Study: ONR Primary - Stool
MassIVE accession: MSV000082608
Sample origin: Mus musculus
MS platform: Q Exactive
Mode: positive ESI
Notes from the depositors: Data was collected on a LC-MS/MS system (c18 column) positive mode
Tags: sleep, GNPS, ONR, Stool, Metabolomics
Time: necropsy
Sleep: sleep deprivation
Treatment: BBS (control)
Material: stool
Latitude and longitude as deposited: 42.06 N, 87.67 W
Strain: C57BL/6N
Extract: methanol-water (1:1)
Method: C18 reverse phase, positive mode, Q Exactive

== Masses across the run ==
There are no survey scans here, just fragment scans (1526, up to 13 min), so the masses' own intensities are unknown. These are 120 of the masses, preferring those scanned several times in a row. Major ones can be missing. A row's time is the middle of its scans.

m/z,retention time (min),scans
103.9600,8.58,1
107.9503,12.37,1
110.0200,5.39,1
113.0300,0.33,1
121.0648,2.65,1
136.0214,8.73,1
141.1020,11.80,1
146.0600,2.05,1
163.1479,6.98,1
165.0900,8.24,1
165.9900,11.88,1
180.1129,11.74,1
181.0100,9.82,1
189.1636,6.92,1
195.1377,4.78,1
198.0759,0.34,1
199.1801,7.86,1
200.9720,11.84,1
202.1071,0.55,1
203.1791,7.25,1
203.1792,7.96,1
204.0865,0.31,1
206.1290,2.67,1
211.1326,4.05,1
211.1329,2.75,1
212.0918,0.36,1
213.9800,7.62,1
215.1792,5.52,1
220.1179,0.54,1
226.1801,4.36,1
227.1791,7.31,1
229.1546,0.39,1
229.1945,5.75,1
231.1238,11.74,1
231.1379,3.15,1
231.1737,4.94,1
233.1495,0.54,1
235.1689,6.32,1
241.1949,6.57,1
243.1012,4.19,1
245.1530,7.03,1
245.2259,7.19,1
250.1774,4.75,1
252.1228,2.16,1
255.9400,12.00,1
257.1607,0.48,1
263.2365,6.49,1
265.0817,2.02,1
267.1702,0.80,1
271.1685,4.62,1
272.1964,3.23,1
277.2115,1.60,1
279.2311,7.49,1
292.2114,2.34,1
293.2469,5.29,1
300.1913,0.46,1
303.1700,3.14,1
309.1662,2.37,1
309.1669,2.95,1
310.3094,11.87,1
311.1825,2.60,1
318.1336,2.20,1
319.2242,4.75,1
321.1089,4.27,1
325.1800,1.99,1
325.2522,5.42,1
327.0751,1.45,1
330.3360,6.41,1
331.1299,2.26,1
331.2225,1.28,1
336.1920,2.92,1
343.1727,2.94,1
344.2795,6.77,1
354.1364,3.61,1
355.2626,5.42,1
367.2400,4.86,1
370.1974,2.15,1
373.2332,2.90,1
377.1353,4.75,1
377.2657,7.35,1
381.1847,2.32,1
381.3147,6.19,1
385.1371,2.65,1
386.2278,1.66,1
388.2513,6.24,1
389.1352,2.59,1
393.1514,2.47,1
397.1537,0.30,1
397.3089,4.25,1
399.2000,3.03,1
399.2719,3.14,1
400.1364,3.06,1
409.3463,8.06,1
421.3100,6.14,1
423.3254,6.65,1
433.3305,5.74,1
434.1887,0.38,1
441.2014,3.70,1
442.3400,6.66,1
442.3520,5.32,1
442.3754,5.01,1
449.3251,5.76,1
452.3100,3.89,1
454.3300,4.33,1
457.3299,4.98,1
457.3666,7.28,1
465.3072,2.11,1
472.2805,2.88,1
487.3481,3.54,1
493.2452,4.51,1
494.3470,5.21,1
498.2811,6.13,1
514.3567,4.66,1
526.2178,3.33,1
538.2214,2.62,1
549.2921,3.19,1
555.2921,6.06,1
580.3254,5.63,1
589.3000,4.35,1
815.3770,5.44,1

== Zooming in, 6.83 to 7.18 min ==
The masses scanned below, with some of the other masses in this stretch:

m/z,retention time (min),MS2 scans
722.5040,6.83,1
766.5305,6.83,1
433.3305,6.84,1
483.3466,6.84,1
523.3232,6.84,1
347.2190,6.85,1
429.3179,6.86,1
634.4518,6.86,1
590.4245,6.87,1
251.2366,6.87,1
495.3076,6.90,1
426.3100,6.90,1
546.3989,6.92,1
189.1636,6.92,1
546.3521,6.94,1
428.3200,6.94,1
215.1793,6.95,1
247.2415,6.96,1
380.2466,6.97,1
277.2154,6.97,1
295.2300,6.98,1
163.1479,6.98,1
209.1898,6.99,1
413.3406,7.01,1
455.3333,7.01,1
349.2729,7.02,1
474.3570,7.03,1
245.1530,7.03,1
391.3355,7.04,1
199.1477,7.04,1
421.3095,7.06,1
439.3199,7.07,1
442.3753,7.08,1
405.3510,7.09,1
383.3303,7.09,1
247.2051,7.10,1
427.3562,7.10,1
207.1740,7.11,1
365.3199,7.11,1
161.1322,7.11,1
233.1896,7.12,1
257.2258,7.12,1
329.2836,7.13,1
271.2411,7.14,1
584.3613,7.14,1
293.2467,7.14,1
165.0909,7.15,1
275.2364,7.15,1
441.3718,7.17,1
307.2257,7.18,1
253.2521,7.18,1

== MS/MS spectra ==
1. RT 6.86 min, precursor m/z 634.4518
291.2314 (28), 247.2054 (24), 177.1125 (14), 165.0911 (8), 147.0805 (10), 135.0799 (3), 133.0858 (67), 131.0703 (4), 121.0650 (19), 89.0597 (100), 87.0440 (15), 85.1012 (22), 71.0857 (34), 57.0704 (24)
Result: C33H60O10, seen as [M+NH4]+. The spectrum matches Nonoxynol-9, CCCCCCCCCc1ccc(OCCOCCOCCOCCOCCOCCOCCOCCOCCO)cc1 (MSI level 2).
Peak assignments:
57.0704 = C4H9+ (*CCCC)
71.0857 = C5H11+ (*CCCCC)
85.1012 = C6H13+ (*CCCCCC)
87.0440 = C4H7O2+
89.0597 = C4H9O2+ (*CCOCCO)
121.0650 = C8H9O+
131.0703 = C6H11O3+
133.0858 = C6H13O3+ (*CCOCCOCCO)
135.0799 = C9H11O+
147.0805 = C10H11O+
165.0911 = C10H13O2+
177.1125 = C8H17O4+ (*CCOCCOCCOCCO)
247.2054 = C17H27O+ (*CCOc1ccc(CCCCCCCCC)cc1)
291.2314 = C19H31O2+ (*CCOCCOc1ccc(CCCCCCCCC)cc1)

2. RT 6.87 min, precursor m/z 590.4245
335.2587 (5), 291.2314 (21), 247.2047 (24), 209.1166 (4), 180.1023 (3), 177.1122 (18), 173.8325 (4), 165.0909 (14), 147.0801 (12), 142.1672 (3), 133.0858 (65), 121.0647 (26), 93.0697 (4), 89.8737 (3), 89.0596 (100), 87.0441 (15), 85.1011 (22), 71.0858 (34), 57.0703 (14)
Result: Level 3: related to the [M+NH4]+ ion of Nonoxynol-9, CCCCCCCCCc1ccc(OCCOCCOCCOCCOCCOCCOCCOCCOCCO)cc1, with -C2H4O (-44.0262 Da). (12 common, 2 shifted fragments) So [M+NH4]+ of C31H56O9. The scaffold is a hypothesis.
Peak assignments:
57.0703 = C4H9+
71.0858 = C5H11+
85.1011 = C6H13+
87.0441 = C4H7O2+
93.0697 = C7H9+
121.0647 = C8H9O+
147.0801 = C10H11O+
165.0909 = C10H13O2+
209.1166 = C12H17O3+
247.2047 = C17H27O+
291.2314 = C19H31O2+

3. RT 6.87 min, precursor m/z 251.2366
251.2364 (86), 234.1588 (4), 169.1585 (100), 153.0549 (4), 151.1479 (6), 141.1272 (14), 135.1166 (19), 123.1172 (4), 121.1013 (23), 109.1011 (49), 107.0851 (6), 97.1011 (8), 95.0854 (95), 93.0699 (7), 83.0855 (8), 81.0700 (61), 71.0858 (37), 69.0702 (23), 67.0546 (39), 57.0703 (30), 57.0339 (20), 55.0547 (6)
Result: Composition C17H31O+; not identified further. Likely class: Organooxygen compounds.
Peak assignments:
55.0547 = C4H7+
57.0339 = C3H5O+
57.0703 = C4H9+
67.0546 = C5H7+
69.0702 = C5H9+
71.0858 = C5H11+
81.0700 = C6H9+
83.0855 = C6H11+
93.0699 = C7H9+
95.0854 = C7H11+
97.1011 = C7H13+
107.0851 = C8H11+
109.1011 = C8H13+
121.1013 = C9H13+
123.1172 = C9H15+
135.1166 = C10H15+
141.1272 = C9H17O+
151.1479 = C11H19+
169.1585 = C11H21O+
251.2364 = precursor

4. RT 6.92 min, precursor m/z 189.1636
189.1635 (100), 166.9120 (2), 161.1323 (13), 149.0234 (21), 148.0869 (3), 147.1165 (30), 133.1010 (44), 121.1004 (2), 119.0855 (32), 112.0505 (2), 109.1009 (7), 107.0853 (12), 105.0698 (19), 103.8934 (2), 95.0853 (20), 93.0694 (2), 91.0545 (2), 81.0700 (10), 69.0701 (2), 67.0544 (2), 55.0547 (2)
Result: Composition C14H21+; not identified further.
Possible structures for C14H22O [M+H-H2O]+ (probability):
C=C(C)C1CCC2(C)CCC(O)C=C2C1: 0.09
CC1(O)CCC2C=CCC3C(C21)C3(C)C (in silico): 0.03
CC1=CC2(C=CC(C)O2)C(C(C)C)CC1: 0.03
something else: 0.85
Peak assignments:
55.0547 = C4H7+
67.0544 = C5H7+
69.0701 = C5H9+
81.0700 = C6H9+
91.0545 = C7H7+
93.0694 = C7H9+
95.0853 = C7H11+
105.0698 = C8H9+
107.0853 = C8H11+
109.1009 = C8H13+
119.0855 = C9H11+
121.1004 = C9H13+
133.1010 = C10H13+
147.1165 = C11H15+
161.1323 = C12H17+
189.1635 = precursor

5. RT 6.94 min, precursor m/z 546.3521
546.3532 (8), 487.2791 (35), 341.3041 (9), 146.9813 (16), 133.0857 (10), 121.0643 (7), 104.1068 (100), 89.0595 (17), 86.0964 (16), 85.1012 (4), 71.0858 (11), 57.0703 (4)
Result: C26H54NO7P, seen as [M+Na]+: LPC 18:0. Branching and the place of the chain on the backbone are not determined. (lysophosphatidylcholine).
Peak assignments:
86.0964 = C5H12N+
104.1068 = C5H14NO+
121.0643 = C8H9O+
146.9813 = C2H5NaO4P+
341.3041 = C21H41O3+
487.2791 = C23H45NaO7P+
546.3532 = precursor

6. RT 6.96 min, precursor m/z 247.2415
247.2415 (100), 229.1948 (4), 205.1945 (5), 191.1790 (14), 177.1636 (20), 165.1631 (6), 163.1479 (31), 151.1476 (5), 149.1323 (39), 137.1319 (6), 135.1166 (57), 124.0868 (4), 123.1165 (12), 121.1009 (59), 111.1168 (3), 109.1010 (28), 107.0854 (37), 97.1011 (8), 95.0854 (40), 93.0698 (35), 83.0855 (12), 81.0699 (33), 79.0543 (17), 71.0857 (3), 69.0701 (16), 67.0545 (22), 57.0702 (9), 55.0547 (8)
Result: Composition C18H31+; not identified further.
Peak assignments:
55.0547 = C4H7+
57.0702 = C4H9+
67.0545 = C5H7+
69.0701 = C5H9+
71.0857 = C5H11+
79.0543 = C6H7+
81.0699 = C6H9+
83.0855 = C6H11+
93.0698 = C7H9+
95.0854 = C7H11+
97.1011 = C7H13+
107.0854 = C8H11+
109.1010 = C8H13+
111.1168 = C8H15+
121.1009 = C9H13+
123.1165 = C9H15+
135.1166 = C10H15+
137.1319 = C10H17+
149.1323 = C11H17+
151.1476 = C11H19+
163.1479 = C12H19+
165.1631 = C12H21+
177.1636 = C13H21+
191.1790 = C14H23+
205.1945 = C15H25+
247.2415 = precursor

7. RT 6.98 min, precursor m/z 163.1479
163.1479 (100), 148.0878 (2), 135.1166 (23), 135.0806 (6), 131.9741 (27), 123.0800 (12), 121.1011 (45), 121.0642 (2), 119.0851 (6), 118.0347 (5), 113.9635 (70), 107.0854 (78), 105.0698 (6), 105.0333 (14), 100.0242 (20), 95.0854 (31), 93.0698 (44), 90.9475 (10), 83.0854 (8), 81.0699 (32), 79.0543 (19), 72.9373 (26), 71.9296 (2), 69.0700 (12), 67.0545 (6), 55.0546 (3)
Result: Composition C12H19+; not identified further.
Peak assignments:
67.0545 = C5H7+
69.0700 = C5H9+
79.0543 = C6H7+
81.0699 = C6H9+
83.0854 = C6H11+
93.0698 = C7H9+
95.0854 = C7H11+
105.0698 = C8H9+
107.0854 = C8H11+
119.0851 = C9H11+
121.1011 = C9H13+
135.1166 = C10H15+
163.1479 = precursor

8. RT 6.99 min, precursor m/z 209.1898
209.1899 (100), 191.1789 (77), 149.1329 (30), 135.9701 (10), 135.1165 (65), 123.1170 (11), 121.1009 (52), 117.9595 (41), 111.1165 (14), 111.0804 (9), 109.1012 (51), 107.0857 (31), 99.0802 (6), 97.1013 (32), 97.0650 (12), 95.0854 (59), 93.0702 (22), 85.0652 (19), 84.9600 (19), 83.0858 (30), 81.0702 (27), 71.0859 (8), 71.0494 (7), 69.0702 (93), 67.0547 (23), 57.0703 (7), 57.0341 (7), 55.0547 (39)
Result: Composition C14H25O+; not identified further. Likely class: Fatty Acyls.
Peak assignments:
55.0547 = C4H7+
57.0341 = C3H5O+
57.0703 = C4H9+
67.0547 = C5H7+
69.0702 = C5H9+
71.0494 = C4H7O+
71.0859 = C5H11+
81.0702 = C6H9+
83.0858 = C6H11+
85.0652 = C5H9O+
93.0702 = C7H9+
95.0854 = C7H11+
97.0650 = C6H9O+
97.1013 = C7H13+
99.0802 = C6H11O+
107.0857 = C8H11+
109.1012 = C8H13+
111.0804 = C7H11O+
111.1165 = C8H15+
121.1009 = C9H13+
123.1170 = C9H15+
135.1165 = C10H15+
149.1329 = C11H17+
191.1789 = C14H23+
209.1899 = precursor

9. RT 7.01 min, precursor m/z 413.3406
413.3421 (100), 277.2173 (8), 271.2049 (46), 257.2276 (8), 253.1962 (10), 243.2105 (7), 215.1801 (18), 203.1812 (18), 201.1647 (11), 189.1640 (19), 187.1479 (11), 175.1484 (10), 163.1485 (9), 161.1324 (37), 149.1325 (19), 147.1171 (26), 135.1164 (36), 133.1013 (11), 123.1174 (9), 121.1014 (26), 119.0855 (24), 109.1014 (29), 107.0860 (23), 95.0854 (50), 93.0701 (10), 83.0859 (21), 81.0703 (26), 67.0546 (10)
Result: Composition C28H45O2+; not identified further.
Peak assignments:
67.0546 = C5H7+
81.0703 = C6H9+
83.0859 = C6H11+
93.0701 = C7H9+
95.0854 = C7H11+
107.0860 = C8H11+
109.1014 = C8H13+
119.0855 = C9H11+
121.1014 = C9H13+
123.1174 = C9H15+
133.1013 = C10H13+
135.1164 = C10H15+
147.1171 = C11H15+
149.1325 = C11H17+
161.1324 = C12H17+
163.1485 = C12H19+
175.1484 = C13H19+
187.1479 = C14H19+
189.1640 = C14H21+
215.1801 = C16H23+
243.2105 = C18H27+
271.2049 = C19H27O+
413.3421 = precursor

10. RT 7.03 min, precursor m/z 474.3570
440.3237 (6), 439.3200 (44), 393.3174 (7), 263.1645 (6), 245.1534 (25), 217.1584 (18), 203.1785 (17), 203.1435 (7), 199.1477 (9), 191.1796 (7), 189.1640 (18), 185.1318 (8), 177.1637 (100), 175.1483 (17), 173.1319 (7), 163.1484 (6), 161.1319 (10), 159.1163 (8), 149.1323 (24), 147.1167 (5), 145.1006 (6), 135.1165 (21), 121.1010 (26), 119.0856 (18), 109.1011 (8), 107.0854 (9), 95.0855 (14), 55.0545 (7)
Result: Composition C29H48NO4+; not identified further.
Peak assignments:
55.0545 = C4H7+
95.0855 = C7H11+
107.0854 = C8H11+
109.1011 = C8H13+
119.0856 = C9H11+
121.1010 = C9H13+
135.1165 = C10H15+
145.1006 = C11H13+
147.1167 = C11H15+
149.1323 = C11H17+
159.1163 = C12H15+
161.1319 = C12H17+
163.1484 = C12H19+
173.1319 = C13H17+
175.1483 = C13H19+
177.1637 = C13H21+
185.1318 = C14H17+
189.1640 = C14H21+
191.1796 = C14H23+
199.1477 = C15H19+
203.1435 = C14H19O+
203.1785 = C15H23+
217.1584 = C15H21O+
245.1534 = C16H21O2+
263.1645 = C16H23O3+
439.3200 = C29H43O3+

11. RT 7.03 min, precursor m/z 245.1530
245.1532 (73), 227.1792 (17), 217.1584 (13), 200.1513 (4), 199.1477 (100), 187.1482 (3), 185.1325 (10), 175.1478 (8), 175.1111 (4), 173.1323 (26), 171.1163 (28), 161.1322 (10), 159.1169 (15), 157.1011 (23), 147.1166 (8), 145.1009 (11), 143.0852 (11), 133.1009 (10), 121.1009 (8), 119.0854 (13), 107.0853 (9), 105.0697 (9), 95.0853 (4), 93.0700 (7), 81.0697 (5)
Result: Composition C16H21O2+; not identified further.
Peak assignments:
81.0697 = C6H9+
93.0700 = C7H9+
105.0697 = C8H9+
107.0853 = C8H11+
119.0854 = C9H11+
121.1009 = C9H13+
133.1009 = C10H13+
143.0852 = C11H11+
145.1009 = C11H13+
147.1166 = C11H15+
157.1011 = C12H13+
159.1169 = C12H15+
161.1322 = C12H17+
171.1163 = C13H15+
173.1323 = C13H17+
175.1111 = C12H15O+
175.1478 = C13H19+
185.1325 = C14H17+
199.1477 = C15H19+
217.1584 = C15H21O+
245.1532 = precursor

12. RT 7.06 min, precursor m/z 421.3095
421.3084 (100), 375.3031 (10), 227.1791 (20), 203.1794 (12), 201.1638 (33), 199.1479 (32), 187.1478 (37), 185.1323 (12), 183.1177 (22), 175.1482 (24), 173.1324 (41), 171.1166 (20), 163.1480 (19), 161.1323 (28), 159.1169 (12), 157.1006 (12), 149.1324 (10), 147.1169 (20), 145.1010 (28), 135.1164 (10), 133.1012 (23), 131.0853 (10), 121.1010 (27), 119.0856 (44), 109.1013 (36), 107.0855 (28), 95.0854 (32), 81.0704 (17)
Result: Composition C29H41O2+; not identified further.
Peak assignments:
81.0704 = C6H9+
95.0854 = C7H11+
107.0855 = C8H11+
109.1013 = C8H13+
119.0856 = C9H11+
121.1010 = C9H13+
131.0853 = C10H11+
133.1012 = C10H13+
135.1164 = C10H15+
145.1010 = C11H13+
147.1169 = C11H15+
149.1324 = C11H17+
157.1006 = C12H13+
159.1169 = C12H15+
161.1323 = C12H17+
163.1480 = C12H19+
171.1166 = C13H15+
173.1324 = C13H17+
175.1482 = C13H19+
185.1323 = C14H17+
187.1478 = C14H19+
199.1479 = C15H19+
201.1638 = C15H21+
203.1794 = C15H23+
227.1791 = C17H23+
375.3031 = C28H39+
421.3084 = precursor

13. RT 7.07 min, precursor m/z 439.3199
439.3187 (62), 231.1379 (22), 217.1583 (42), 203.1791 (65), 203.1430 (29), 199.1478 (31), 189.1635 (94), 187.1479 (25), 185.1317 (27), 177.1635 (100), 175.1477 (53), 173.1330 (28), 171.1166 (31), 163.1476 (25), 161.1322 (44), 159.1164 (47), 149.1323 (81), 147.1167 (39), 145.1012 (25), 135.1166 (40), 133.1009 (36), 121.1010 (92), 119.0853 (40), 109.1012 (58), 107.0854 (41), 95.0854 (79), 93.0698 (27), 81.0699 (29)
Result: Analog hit: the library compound | CC(=CCCC(C)C1CCC2(C)C3=CCC4C(C)(C)C(=O)CCC4(C)C3CCC12C)C(=O)O | [M+H-H2O]+ | delta +1.9793 | +O -CH2. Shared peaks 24, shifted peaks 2. That gives C29H43O3+. The link is tentative.
Peak assignments:
81.0699 = C6H9+
93.0698 = C7H9+
95.0854 = C7H11+
107.0854 = C8H11+
109.1012 = C8H13+
119.0853 = C9H11+
121.1010 = C9H13+
133.1009 = C10H13+
135.1166 = C10H15+
145.1012 = C11H13+
147.1167 = C11H15+
149.1323 = C11H17+
159.1164 = C12H15+
161.1322 = C12H17+
163.1476 = C12H19+
171.1166 = C13H15+
173.1330 = C13H17+
175.1477 = C13H19+
185.1317 = C14H17+
187.1479 = C14H19+
189.1635 = C14H21+
203.1430 = C14H19O+
203.1791 = C15H23+
217.1583 = C15H21O+
439.3187 = precursor

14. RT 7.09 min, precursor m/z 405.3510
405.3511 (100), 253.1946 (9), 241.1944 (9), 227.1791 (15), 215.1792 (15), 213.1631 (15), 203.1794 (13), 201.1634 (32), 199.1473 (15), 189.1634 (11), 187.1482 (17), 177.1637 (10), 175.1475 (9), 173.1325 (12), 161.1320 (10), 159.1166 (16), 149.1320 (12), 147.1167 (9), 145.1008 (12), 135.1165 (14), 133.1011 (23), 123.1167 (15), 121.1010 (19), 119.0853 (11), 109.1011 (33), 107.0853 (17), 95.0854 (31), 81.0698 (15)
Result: Composition C30H45+; not identified further.
Peak assignments:
81.0698 = C6H9+
95.0854 = C7H11+
107.0853 = C8H11+
109.1011 = C8H13+
119.0853 = C9H11+
121.1010 = C9H13+
123.1167 = C9H15+
133.1011 = C10H13+
135.1165 = C10H15+
145.1008 = C11H13+
147.1167 = C11H15+
149.1320 = C11H17+
159.1166 = C12H15+
161.1320 = C12H17+
173.1325 = C13H17+
175.1475 = C13H19+
177.1637 = C13H21+
187.1482 = C14H19+
189.1634 = C14H21+
199.1473 = C15H19+
201.1634 = C15H21+
203.1794 = C15H23+
213.1631 = C16H21+
215.1792 = C16H23+
227.1791 = C17H23+
241.1944 = C18H25+
253.1946 = C19H25+
405.3511 = precursor

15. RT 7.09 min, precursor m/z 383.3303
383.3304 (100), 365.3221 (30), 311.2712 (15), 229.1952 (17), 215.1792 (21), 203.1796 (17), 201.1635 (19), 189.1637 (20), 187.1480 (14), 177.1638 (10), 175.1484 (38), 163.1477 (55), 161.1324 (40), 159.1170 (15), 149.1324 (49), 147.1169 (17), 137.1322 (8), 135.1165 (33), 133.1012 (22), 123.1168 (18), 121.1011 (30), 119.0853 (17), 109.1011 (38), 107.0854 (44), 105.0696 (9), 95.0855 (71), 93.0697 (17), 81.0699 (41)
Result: Composition C27H43O+; not identified further. Likely class: Steroids and steroid derivatives.
Peak assignments:
81.0699 = C6H9+
93.0697 = C7H9+
95.0855 = C7H11+
105.0696 = C8H9+
107.0854 = C8H11+
109.1011 = C8H13+
119.0853 = C9H11+
121.1011 = C9H13+
123.1168 = C9H15+
133.1012 = C10H13+
135.1165 = C10H15+
137.1322 = C10H17+
147.1169 = C11H15+
149.1324 = C11H17+
159.1170 = C12H15+
161.1324 = C12H17+
163.1477 = C12H19+
175.1484 = C13H19+
177.1638 = C13H21+
187.1480 = C14H19+
189.1637 = C14H21+
201.1635 = C15H21+
203.1796 = C15H23+
215.1792 = C16H23+
229.1952 = C17H25+
383.3304 = precursor

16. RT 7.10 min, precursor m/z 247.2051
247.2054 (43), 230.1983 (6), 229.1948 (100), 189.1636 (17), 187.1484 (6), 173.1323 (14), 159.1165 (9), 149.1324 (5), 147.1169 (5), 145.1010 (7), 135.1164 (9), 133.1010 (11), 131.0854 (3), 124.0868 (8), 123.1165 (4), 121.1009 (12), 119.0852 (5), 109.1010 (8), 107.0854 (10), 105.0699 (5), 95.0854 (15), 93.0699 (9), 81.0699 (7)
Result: Composition C17H27O+; not identified further.
Possible structures for C17H26O [M+H]+ (probability):
CC(=O)CC1(C)C2CC3(CC=C2C)C(C)CCC13: 0.13
CCC=CCC=CCC=CCC=CCCC(C)=O (in silico): 0.03
something else: 0.84
Peak assignments:
81.0699 = C6H9+
93.0699 = C7H9+
95.0854 = C7H11+
105.0699 = C8H9+
107.0854 = C8H11+
109.1010 = C8H13+
119.0852 = C9H11+
121.1009 = C9H13+
133.1010 = C10H13+
135.1164 = C10H15+
145.1010 = C11H13+
147.1169 = C11H15+
149.1324 = C11H17+
159.1165 = C12H15+
173.1323 = C13H17+
187.1484 = C14H19+
189.1636 = C14H21+
229.1948 = C17H25+
247.2054 = precursor

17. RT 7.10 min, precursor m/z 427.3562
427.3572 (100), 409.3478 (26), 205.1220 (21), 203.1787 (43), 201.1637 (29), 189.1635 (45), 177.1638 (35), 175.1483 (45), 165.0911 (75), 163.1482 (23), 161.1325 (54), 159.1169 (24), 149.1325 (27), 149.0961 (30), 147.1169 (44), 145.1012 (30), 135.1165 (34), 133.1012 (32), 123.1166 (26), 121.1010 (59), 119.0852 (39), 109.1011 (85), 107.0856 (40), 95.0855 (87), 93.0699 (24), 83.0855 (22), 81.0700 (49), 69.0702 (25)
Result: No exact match. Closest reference: 24(S)-hydroxycholesterol, CC(C)C(O)CCC(C)C1CCC2C3CC=C4CC(O)CCC4(C)C3CCC12C ([M+H-H2O]+ 385.3465), shifted by +42.0106 (+C2H2O). 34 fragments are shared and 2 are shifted. That gives C29H47O2+. The scaffold is a hypothesis.
Peak assignments:
69.0702 = C5H9+
81.0700 = C6H9+
83.0855 = C6H11+
93.0699 = C7H9+
95.0855 = C7H11+
107.0856 = C8H11+
109.1011 = C8H13+
119.0852 = C9H11+
121.1010 = C9H13+
123.1166 = C9H15+
133.1012 = C10H13+
135.1165 = C10H15+
145.1012 = C11H13+
147.1169 = C11H15+
149.0961 = C10H13O+
149.1325 = C11H17+
159.1169 = C12H15+
161.1325 = C12H17+
163.1482 = C12H19+
175.1483 = C13H19+
177.1638 = C13H21+
189.1635 = C14H21+
201.1637 = C15H21+
203.1787 = C15H23+
409.3478 = C29H45O+
427.3572 = precursor

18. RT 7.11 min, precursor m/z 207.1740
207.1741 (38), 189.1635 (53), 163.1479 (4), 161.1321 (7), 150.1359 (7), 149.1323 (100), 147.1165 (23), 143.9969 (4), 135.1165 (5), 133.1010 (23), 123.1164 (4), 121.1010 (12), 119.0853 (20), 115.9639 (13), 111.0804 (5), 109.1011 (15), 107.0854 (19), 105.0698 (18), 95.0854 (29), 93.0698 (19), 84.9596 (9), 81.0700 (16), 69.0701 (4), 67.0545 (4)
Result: Composition C14H23O+; not identified further.
Possible structures for C14H22O [M+H]+ (probability):
alpha-Irone, CC(=O)C=CC1C(C)=CCC(C)C1(C)C: 0.10
something else: 0.90
Peak assignments:
67.0545 = C5H7+
81.0700 = C6H9+
93.0698 = C7H9+
95.0854 = C7H11+
105.0698 = C8H9+
107.0854 = C8H11+
109.1011 = C8H13+
111.0804 = C7H11O+
119.0853 = C9H11+
121.1010 = C9H13+
123.1164 = C9H15+
133.1010 = C10H13+
135.1165 = C10H15+
147.1165 = C11H15+
149.1323 = C11H17+
161.1321 = C12H17+
189.1635 = C14H21+
207.1741 = precursor

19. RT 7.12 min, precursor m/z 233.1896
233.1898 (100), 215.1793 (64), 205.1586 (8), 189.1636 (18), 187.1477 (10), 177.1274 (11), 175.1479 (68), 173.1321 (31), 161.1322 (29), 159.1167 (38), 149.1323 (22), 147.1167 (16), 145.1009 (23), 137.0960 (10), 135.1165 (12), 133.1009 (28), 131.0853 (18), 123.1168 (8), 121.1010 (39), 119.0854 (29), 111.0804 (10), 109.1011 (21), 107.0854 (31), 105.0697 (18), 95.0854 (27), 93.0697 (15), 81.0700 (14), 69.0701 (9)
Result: Composition C16H25O+; not identified further.
Peak assignments:
69.0701 = C5H9+
81.0700 = C6H9+
93.0697 = C7H9+
95.0854 = C7H11+
105.0697 = C8H9+
107.0854 = C8H11+
109.1011 = C8H13+
111.0804 = C7H11O+
119.0854 = C9H11+
121.1010 = C9H13+
123.1168 = C9H15+
131.0853 = C10H11+
133.1009 = C10H13+
135.1165 = C10H15+
137.0960 = C9H13O+
145.1009 = C11H13+
147.1167 = C11H15+
149.1323 = C11H17+
159.1167 = C12H15+
161.1322 = C12H17+
173.1321 = C13H17+
175.1479 = C13H19+
177.1274 = C12H17O+
187.1477 = C14H19+
189.1636 = C14H21+
205.1586 = C14H21O+
215.1793 = C16H23+
233.1898 = precursor

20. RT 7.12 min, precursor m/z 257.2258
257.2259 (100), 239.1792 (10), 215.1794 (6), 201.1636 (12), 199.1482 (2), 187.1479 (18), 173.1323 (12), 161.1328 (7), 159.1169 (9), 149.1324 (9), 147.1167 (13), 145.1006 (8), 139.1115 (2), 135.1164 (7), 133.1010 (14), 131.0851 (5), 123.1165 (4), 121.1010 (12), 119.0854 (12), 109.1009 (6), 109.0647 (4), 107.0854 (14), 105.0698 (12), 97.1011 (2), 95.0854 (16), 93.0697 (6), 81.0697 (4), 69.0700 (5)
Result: Composition C19H29+; not identified further.
Peak assignments:
69.0700 = C5H9+
81.0697 = C6H9+
93.0697 = C7H9+
95.0854 = C7H11+
97.1011 = C7H13+
105.0698 = C8H9+
107.0854 = C8H11+
109.1009 = C8H13+
119.0854 = C9H11+
121.1010 = C9H13+
123.1165 = C9H15+
131.0851 = C10H11+
133.1010 = C10H13+
135.1164 = C10H15+
145.1006 = C11H13+
147.1167 = C11H15+
149.1324 = C11H17+
159.1169 = C12H15+
161.1328 = C12H17+
173.1323 = C13H17+
187.1479 = C14H19+
199.1482 = C15H19+
201.1636 = C15H21+
215.1794 = C16H23+
257.2259 = precursor

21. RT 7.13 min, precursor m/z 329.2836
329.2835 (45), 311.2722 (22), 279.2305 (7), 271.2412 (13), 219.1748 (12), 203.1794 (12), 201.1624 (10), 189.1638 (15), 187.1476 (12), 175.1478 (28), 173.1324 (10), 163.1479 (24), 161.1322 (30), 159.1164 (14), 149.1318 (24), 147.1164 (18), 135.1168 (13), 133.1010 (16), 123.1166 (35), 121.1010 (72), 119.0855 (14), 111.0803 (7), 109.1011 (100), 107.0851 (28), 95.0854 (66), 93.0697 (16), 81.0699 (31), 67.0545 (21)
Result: Composition C23H37O+; not identified further.
Peak assignments:
67.0545 = C5H7+
81.0699 = C6H9+
93.0697 = C7H9+
95.0854 = C7H11+
107.0851 = C8H11+
109.1011 = C8H13+
111.0803 = C7H11O+
119.0855 = C9H11+
121.1010 = C9H13+
123.1166 = C9H15+
133.1010 = C10H13+
135.1168 = C10H15+
147.1164 = C11H15+
149.1318 = C11H17+
159.1164 = C12H15+
161.1322 = C12H17+
163.1479 = C12H19+
173.1324 = C13H17+
175.1478 = C13H19+
187.1476 = C14H19+
189.1638 = C14H21+
203.1794 = C15H23+
219.1748 = C15H23O+
271.2412 = C20H31+
311.2722 = C23H35+
329.2835 = precursor

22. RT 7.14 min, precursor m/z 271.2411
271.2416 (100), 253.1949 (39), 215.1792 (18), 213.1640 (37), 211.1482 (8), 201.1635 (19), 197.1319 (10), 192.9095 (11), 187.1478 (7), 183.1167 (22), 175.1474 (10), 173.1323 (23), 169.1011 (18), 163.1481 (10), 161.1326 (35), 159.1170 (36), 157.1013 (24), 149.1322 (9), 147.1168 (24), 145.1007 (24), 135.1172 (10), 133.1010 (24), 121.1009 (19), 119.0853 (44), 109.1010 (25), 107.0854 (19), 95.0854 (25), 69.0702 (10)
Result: Composition C20H31+; not identified further.
Peak assignments:
69.0702 = C5H9+
95.0854 = C7H11+
107.0854 = C8H11+
109.1010 = C8H13+
119.0853 = C9H11+
121.1009 = C9H13+
133.1010 = C10H13+
135.1172 = C10H15+
145.1007 = C11H13+
147.1168 = C11H15+
149.1322 = C11H17+
157.1013 = C12H13+
159.1170 = C12H15+
161.1326 = C12H17+
163.1481 = C12H19+
173.1323 = C13H17+
175.1474 = C13H19+
187.1478 = C14H19+
201.1635 = C15H21+
213.1640 = C16H21+
215.1792 = C16H23+
271.2416 = precursor

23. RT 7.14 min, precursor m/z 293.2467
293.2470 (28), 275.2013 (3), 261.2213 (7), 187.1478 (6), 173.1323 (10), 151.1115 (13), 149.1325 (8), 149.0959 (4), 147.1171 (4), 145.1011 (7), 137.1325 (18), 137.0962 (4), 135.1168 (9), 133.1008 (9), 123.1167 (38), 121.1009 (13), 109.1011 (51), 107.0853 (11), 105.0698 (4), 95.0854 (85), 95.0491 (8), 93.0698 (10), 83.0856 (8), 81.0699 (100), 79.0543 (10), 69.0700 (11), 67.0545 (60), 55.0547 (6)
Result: A weak lead: FA 18:3 methyl ester, C19H32O2, [M+H]+.
Peak assignments:
55.0547 = C4H7+
67.0545 = C5H7+
69.0700 = C5H9+
79.0543 = C6H7+
81.0699 = C6H9+
83.0856 = C6H11+
93.0698 = C7H9+
95.0491 = C6H7O+
95.0854 = C7H11+
107.0853 = C8H11+
109.1011 = C8H13+
121.1009 = C9H13+
123.1167 = C9H15+
133.1008 = C10H13+
135.1168 = C10H15+
137.1325 = C10H17+
145.1011 = C11H13+
149.0959 = C10H13O+
149.1325 = C11H17+
151.1115 = C10H15O+
261.2213 = C18H29O+
293.2470 = precursor

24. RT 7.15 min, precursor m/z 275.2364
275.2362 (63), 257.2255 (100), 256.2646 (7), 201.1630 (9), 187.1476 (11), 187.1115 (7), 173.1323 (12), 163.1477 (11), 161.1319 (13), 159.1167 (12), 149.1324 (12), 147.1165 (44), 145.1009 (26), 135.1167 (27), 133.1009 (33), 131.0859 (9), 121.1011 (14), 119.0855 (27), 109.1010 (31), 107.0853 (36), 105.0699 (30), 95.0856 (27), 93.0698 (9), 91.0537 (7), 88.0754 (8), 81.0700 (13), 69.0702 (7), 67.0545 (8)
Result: Appears at about the same time as scan 23, and together they fit one molecule, C19H32O2, as [M+H]+ there and [M+H-H2O]+ here. That would make the ion C19H31O+.
Peak assignments:
67.0545 = C5H7+
69.0702 = C5H9+
81.0700 = C6H9+
91.0537 = C7H7+
93.0698 = C7H9+
95.0856 = C7H11+
105.0699 = C8H9+
107.0853 = C8H11+
109.1010 = C8H13+
119.0855 = C9H11+
121.1011 = C9H13+
131.0859 = C10H11+
133.1009 = C10H13+
135.1167 = C10H15+
145.1009 = C11H13+
147.1165 = C11H15+
149.1324 = C11H17+
159.1167 = C12H15+
161.1319 = C12H17+
163.1477 = C12H19+
173.1323 = C13H17+
187.1476 = C14H19+
201.1630 = C15H21+
257.2255 = C19H29+
275.2362 = precursor

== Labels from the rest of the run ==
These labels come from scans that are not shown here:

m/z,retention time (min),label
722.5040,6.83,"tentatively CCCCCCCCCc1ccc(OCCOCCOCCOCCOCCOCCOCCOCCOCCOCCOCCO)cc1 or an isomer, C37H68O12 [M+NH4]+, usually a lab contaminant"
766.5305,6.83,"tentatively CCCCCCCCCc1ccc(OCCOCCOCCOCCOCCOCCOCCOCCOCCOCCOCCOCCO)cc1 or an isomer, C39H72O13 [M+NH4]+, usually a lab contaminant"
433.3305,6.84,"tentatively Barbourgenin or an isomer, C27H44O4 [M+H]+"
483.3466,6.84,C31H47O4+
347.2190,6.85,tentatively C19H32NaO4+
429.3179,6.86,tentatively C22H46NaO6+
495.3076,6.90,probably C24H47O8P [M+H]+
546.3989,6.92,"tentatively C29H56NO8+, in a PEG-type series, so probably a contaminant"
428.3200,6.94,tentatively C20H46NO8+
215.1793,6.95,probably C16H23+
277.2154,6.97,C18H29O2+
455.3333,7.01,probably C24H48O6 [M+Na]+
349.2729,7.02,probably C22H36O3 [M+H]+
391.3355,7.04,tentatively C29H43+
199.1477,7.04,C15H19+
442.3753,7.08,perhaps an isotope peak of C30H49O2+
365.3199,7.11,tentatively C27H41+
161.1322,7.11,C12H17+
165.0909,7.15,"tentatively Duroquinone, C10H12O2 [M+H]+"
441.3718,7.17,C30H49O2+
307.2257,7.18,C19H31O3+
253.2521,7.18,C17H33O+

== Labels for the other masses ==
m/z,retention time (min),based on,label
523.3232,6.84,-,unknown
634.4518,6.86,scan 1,"putatively Nonoxynol-9, C33H60O10 [M+NH4]+, usually a lab contaminant"
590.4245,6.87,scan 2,"probably C31H56O9 [M+NH4]+, in a PEG-type series, so probably a contaminant"
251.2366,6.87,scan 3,C17H31O+
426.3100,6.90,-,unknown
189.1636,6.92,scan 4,C14H21+
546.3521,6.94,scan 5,"putatively LPC 18:0, C26H54NO7P [M+Na]+"
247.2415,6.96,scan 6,C18H31+
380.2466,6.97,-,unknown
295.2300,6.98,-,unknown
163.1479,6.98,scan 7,C12H19+
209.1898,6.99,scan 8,C14H25O+
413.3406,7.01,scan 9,C28H45O2+
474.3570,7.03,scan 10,C29H48NO4+
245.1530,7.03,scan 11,C16H21O2+
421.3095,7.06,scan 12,C29H41O2+
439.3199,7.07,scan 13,C29H43O3+
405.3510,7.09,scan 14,C30H45+
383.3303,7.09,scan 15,C27H43O+
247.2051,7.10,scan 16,C17H27O+
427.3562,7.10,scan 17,C29H47O2+
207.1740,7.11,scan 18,C14H23O+
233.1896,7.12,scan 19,C16H25O+
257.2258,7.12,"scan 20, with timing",probably [M+H-2H2O]+ of the molecule that gives 293.2467 (tentatively FA 18:3 methyl ester)
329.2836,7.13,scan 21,C23H37O+
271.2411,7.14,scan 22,C20H31+
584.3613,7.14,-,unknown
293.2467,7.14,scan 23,"tentatively FA 18:3 methyl ester, C19H32O2 [M+H]+"
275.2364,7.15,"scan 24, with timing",probably [M+H-H2O]+ of the molecule that gives 293.2467 (tentatively FA 18:3 methyl ester)

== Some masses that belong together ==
- At 7.14 min, 3 masses probably come from one molecule, tentatively FA 18:3 methyl ester (C19H32O2): 293.2467 [M+H]+, 275.2364 [M+H-H2O]+ and 257.2258 [M+H-2H2O]+.